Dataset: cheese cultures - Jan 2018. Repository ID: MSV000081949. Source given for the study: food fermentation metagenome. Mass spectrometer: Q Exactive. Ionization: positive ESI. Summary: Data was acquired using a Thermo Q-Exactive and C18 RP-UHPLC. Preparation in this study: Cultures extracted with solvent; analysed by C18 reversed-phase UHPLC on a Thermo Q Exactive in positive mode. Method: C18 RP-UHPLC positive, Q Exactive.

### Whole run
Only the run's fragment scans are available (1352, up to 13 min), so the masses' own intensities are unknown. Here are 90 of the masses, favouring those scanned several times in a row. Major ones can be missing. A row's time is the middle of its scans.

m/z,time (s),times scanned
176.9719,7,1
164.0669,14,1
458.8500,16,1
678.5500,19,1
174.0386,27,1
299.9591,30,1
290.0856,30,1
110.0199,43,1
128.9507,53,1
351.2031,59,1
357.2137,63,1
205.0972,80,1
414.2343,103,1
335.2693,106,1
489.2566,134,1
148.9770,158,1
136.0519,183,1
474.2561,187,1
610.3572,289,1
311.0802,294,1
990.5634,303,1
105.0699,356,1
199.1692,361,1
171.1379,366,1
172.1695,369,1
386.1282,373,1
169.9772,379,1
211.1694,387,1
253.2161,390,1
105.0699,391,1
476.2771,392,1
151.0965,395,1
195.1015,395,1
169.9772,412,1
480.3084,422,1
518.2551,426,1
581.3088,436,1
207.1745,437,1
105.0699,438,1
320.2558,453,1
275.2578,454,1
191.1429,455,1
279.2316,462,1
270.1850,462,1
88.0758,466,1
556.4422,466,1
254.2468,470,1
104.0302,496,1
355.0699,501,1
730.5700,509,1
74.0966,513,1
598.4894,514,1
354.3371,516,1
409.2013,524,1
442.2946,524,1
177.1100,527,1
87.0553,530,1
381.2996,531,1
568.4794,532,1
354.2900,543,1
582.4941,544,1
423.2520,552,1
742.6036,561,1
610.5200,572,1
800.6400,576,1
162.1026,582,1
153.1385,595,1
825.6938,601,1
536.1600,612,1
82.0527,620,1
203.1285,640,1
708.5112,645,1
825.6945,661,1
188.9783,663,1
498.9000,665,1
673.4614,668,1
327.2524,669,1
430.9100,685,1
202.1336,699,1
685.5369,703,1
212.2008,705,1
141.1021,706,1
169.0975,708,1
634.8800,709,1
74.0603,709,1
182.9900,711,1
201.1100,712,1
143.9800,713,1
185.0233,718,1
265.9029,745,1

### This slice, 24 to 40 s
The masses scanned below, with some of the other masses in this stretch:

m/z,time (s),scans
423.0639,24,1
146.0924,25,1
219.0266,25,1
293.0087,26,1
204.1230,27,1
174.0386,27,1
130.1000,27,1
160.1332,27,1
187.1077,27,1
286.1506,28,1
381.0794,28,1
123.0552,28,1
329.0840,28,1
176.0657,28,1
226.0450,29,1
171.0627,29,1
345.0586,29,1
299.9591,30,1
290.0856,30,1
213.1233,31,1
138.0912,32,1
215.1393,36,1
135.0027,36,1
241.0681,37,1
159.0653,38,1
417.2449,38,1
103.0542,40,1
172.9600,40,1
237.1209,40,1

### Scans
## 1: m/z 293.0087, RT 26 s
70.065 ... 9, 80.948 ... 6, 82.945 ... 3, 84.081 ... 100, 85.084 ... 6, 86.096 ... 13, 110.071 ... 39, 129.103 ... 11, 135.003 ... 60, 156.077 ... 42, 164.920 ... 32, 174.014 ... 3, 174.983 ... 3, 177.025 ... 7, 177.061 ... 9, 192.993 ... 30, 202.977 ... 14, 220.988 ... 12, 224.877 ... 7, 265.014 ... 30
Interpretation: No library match. Formula: undetermined. Neutral losses: CO to 265.014. Small ions: 86.096 C5H12N+, 84.081 C5H10N+, 70.065 C4H8N+. Often a marker: 84.081 (lysine or pipecolate immonium); isomers are possible.

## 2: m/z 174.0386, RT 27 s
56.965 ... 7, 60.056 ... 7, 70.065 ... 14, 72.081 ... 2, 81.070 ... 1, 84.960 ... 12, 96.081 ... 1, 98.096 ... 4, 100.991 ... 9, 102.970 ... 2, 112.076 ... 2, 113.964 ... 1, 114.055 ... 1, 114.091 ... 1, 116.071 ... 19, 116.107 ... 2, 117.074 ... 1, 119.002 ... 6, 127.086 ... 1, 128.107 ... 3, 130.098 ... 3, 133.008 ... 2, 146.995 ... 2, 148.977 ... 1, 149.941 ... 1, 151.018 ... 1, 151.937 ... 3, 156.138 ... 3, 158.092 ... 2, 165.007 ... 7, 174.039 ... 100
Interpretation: Tentative composition C5H5N5NaO+. This ion alone may not settle the call.

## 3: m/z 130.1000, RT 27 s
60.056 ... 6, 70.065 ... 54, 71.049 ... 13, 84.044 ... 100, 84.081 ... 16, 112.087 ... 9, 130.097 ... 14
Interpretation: C5H12N3O+; most likely C5H11N3O as [M+H]+. No structure assigned.
Peak assignments:
- 130.097: C5H12N3O+ (precursor)
- 112.087: C5H10N3+ (loss of H2O)
- 84.044: C4H6NO+ (loss of CH6N2)
- 71.049: C4H7O+ (loss of CH5N3)
- 70.065: C4H8N+ (loss of CH4N2O)

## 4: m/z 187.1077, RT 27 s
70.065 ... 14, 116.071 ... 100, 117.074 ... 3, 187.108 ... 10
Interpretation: Likely Alanyl-proline, CC(N)C(=O)N1CCCC1C(=O)O or a close isomer (C8H14N2O3, [M+H]+). Likely class: Carboxylic acids and derivatives.
Peak assignments:
- 187.108: C8H15N2O3+ (precursor)
- 116.071: C5H10NO2+ (loss of C3H5NO)
- 70.065: C4H8N+

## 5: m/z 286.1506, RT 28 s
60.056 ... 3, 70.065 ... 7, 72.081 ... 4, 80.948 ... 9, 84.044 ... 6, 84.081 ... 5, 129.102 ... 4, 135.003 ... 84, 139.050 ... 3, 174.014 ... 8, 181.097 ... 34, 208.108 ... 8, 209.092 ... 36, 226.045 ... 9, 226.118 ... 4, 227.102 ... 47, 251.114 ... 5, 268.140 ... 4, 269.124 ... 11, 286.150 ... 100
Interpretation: C11H20N5O4+; most likely C11H19N5O4 as [M+H]+. No structure assigned. Likely class: Carboxylic acids and derivatives.
Structure candidates for C11H19N5O4 [M+H]+, most likely first:
- cyclo(L-arginyl-glutamyl), N=C(N)NCCCC1NC(=O)C(CCC(=O)O)NC1=O: 0.50
- NC(N)=NCCCC(NC(=O)C1CCC(=O)N1)C(=O)O: 0.03
- not listed: 0.47
Peak assignments:
- 286.150: C11H20N5O4+ (precursor)
- 269.124: C11H17N4O4+ (loss of NH3)
- 268.140: C11H18N5O3+ (loss of H2O)
- 251.114: C11H15N4O3+ (loss of H2O + NH3)
- 227.102: C10H15N2O4+ (loss of CH5N3)
- 226.118: C10H16N3O3+ (loss of CH4N2O)
- 209.092: C10H13N2O3+ (loss of CH7N3O)
- 208.108: C10H14N3O2+ (loss of CH6N2O2)
- 181.097: C9H13N2O2+
- 139.050: C6H7N2O2+
- 129.102: C6H13N2O+
- 84.081: C5H10N+
- 84.044: C4H6NO+
- 72.081: C4H10N+
- 70.065: C4H8N+

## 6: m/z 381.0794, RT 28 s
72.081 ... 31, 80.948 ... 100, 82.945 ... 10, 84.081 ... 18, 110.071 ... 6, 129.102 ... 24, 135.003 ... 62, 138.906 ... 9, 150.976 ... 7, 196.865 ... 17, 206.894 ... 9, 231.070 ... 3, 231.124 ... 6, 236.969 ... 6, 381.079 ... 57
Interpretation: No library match. Formula: undetermined. Small ions: 129.102 C6H13N2O+, 110.071 C5H8N3+, 84.081 C5H10N+, 72.081 C4H10N+. Often a marker: 84.081 (lysine or pipecolate immonium); isomers are possible.

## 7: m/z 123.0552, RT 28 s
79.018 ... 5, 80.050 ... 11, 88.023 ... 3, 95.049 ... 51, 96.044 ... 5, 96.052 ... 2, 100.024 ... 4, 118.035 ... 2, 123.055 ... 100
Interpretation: Ion formula C6H7N2O+; adduct and structure open.

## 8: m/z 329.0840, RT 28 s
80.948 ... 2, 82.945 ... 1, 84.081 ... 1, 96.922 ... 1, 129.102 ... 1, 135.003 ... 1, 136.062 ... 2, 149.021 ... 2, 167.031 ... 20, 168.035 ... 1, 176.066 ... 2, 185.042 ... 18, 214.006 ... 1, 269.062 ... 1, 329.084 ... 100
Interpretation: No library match. Candidate ion formulas, none certain: C10H13N6O7+, score 0.24. Neutral losses: C6H10O5 to 167.031, C6H12O6 to 149.021. Small ions: 136.062 C5H6N5+.

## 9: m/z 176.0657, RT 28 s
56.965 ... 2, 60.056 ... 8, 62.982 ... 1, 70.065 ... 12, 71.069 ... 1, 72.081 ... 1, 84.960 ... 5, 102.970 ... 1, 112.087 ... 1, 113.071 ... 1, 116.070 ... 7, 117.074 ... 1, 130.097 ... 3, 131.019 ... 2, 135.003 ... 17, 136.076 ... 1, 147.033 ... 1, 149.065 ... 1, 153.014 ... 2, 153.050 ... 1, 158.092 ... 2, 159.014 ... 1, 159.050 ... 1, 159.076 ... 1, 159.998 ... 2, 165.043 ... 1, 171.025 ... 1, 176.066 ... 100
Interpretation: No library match. Formula: undetermined.

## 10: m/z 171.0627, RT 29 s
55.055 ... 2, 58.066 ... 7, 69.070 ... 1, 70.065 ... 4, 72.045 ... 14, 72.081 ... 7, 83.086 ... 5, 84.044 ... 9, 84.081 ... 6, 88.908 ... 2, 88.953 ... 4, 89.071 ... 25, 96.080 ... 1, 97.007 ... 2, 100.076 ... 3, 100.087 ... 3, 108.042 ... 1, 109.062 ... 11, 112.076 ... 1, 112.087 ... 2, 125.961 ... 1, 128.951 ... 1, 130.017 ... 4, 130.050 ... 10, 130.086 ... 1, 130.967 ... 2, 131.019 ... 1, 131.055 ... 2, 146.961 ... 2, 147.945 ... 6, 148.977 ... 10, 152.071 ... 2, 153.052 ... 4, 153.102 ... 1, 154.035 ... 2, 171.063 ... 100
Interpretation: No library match. Formula: undetermined. Neutral losses: H2O to 153.052. Small ions: 130.050 C5H8NO3+, 100.087 C4H10N3+, 89.071 C3H9N2O+, 69.070 C5H9+, 55.055 C4H7+.

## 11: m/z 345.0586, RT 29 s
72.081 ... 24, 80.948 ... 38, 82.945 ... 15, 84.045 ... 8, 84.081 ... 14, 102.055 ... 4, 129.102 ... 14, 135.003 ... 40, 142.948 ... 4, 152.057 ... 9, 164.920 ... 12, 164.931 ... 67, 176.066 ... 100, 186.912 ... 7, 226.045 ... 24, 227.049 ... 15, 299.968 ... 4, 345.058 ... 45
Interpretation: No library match. Formula: undetermined. Small ions: 129.102 C6H13N2O+, 84.081 C5H10N+, 84.045 C4H6NO+, 72.081 C4H10N+.

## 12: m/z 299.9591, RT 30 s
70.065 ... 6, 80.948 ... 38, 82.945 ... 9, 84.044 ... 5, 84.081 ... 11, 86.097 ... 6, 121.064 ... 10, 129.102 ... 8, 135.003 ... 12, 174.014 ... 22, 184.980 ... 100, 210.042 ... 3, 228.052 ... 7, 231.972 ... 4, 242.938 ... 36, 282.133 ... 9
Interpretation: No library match. Formula: undetermined. Small ions: 86.097 C5H12N+, 84.081 C5H10N+, 70.065 C4H8N+.

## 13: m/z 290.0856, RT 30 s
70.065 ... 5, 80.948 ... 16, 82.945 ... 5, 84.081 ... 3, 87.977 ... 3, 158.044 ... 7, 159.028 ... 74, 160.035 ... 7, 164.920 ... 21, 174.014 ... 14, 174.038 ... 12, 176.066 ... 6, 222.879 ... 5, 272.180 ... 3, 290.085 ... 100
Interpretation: [M+Na]+ of C10H13N5O4; a weak lead is Adenosine, Nc1ncnc2c1ncn2C1OC(CO)C(O)C1O or something close to it. This ion alone may not settle the call.
Peak assignments:
- 290.085: C10H13N5NaO4+ (precursor)
- 176.066: C5H10N3O4+
- 174.038: C5H5N5NaO+
- 174.014: C5H3N4NaO2+•
- 160.035: C4H6N3O4+
- 159.028: C5H4N4NaO+
- 158.044: C5H5N5Na+
- 70.065: C4H8N+

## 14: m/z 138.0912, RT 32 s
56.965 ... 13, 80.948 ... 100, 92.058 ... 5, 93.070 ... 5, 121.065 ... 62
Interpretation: Ion formula C8H12NO+; adduct and structure open. Some main peaks are unassigned, so the spectrum may be mixed.

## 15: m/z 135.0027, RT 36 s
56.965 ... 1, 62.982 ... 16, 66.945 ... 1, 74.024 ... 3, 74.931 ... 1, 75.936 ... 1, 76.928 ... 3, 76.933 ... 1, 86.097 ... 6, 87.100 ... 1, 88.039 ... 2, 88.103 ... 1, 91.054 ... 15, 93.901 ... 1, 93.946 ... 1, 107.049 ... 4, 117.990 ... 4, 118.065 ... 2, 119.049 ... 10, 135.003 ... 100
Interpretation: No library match. Formula: undetermined.

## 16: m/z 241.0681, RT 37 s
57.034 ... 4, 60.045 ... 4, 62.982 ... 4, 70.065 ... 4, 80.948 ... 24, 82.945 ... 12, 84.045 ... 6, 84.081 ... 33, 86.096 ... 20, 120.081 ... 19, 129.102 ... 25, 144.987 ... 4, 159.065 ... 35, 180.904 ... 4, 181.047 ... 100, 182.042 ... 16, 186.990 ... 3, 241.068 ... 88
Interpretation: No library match. Formula: undetermined. Neutral losses: C2H4O2 to 181.047. Small ions: 159.065 C7H11O4+, 120.081 C8H10N+, 84.045 C4H6NO+. Often a marker: 120.081 (phenylalanine immonium); isomers are possible.

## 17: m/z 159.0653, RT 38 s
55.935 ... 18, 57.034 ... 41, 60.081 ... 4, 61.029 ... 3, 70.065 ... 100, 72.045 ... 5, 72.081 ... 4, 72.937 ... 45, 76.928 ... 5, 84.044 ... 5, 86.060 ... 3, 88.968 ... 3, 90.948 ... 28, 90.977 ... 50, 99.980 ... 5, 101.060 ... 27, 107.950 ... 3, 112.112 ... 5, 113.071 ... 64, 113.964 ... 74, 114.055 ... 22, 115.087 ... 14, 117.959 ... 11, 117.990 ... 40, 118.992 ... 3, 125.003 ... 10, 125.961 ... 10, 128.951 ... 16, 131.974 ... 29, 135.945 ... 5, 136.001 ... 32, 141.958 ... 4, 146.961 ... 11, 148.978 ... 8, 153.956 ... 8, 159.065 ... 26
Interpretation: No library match. Formula: undetermined. Small ions: 114.055 C5H8NO2+, 113.071 C5H9N2O+, 101.060 C5H9O2+, 57.034 C3H5O+.

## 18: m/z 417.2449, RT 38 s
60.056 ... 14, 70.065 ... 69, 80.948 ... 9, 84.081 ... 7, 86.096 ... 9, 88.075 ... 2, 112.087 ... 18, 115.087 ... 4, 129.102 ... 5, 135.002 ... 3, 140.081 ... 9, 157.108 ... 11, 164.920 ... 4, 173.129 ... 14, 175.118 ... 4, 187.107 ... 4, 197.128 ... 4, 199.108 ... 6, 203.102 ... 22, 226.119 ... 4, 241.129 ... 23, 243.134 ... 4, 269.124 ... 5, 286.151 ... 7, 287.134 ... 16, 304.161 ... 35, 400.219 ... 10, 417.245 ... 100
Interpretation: [M+H]+ of C17H32N6O6; a weak lead is Arg-Glu-Ile, CCC(C)C(NC(=O)C(CCC(=O)O)NC(=O)C(N)CCCN=C(N)N)C(=O)O or something close to it. Likely class: Polypeptides.
Structure candidates for C17H32N6O6 [M+H]+, most likely first:
- Arg-Glu-Ile, CCC(C)C(NC(=O)C(CCC(=O)O)NC(=O)C(N)CCCN=C(N)N)C(=O)O: 0.18
- Arg-Glu-Leu, CC(C)CC(NC(=O)C(CCC(=O)O)NC(=O)C(N)CCCN=C(N)N)C(=O)O: 0.11
- not listed: 0.71
Peak assignments:
- 417.245: C17H33N6O6+ (precursor)
- 400.219: C17H30N5O6+ (loss of NH3)
- 304.161: C11H22N5O5+
- 287.134: C11H19N4O5+
- 286.151: C11H20N5O4+
- 269.124: C11H17N4O4+
- 241.129: C10H17N4O3+
- 226.119: C10H16N3O3+
- 203.102: C8H15N2O4+
- 199.108: C9H15N2O3+
- 197.128: C10H17N2O2+
- 187.107: C8H15N2O3+
- 175.118: C6H15N4O2+
- 173.129: C8H17N2O2+
- 157.108: C6H13N4O+
- 140.081: C6H10N3O+
- 129.102: C6H13N2O+
- 115.087: C5H11N2O+
- 112.087: C5H10N3+
- 86.096: C5H12N+
- 84.081: C5H10N+
- 70.065: C4H8N+

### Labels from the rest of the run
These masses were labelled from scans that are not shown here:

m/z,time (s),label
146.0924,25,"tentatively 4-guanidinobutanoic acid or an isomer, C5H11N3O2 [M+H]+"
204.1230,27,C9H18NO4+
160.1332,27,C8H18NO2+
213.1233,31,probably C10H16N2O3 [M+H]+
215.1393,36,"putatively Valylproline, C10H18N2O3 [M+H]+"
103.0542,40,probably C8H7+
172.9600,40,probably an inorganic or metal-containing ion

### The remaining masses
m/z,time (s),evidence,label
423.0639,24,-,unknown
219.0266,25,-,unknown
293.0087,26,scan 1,unknown
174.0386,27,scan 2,tentatively C5H5N5NaO+
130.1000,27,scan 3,probably C5H11N3O [M+H]+
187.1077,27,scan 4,"likely Alanyl-proline or an isomer, C8H14N2O3 [M+H]+"
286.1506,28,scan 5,probably C11H19N5O4 [M+H]+
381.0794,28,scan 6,unknown
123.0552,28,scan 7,probably C6H7N2O+
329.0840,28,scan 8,unknown
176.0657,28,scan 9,unknown
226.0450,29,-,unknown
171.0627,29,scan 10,unknown
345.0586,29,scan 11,unknown
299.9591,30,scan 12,unknown
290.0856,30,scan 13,"tentatively Adenosine or an isomer, C10H13N5O4 [M+Na]+"
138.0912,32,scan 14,probably C8H12NO+ (the spectrum may be mixed)
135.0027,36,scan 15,unknown
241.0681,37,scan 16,unknown
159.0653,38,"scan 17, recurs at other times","unknown (perhaps background, or a peak's tail)"
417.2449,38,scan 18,"tentatively Arg-Glu-Ile or an isomer, C17H32N6O6 [M+H]+"
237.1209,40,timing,probably [M+Na]+ of the molecule that gives 215.1393 (putatively Valylproline)

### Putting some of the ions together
- At 36 s, 2 masses probably come from one molecule, putatively Valylproline (C10H18N2O3): 215.1393 [M+H]+ and 237.1209 [M+Na]+.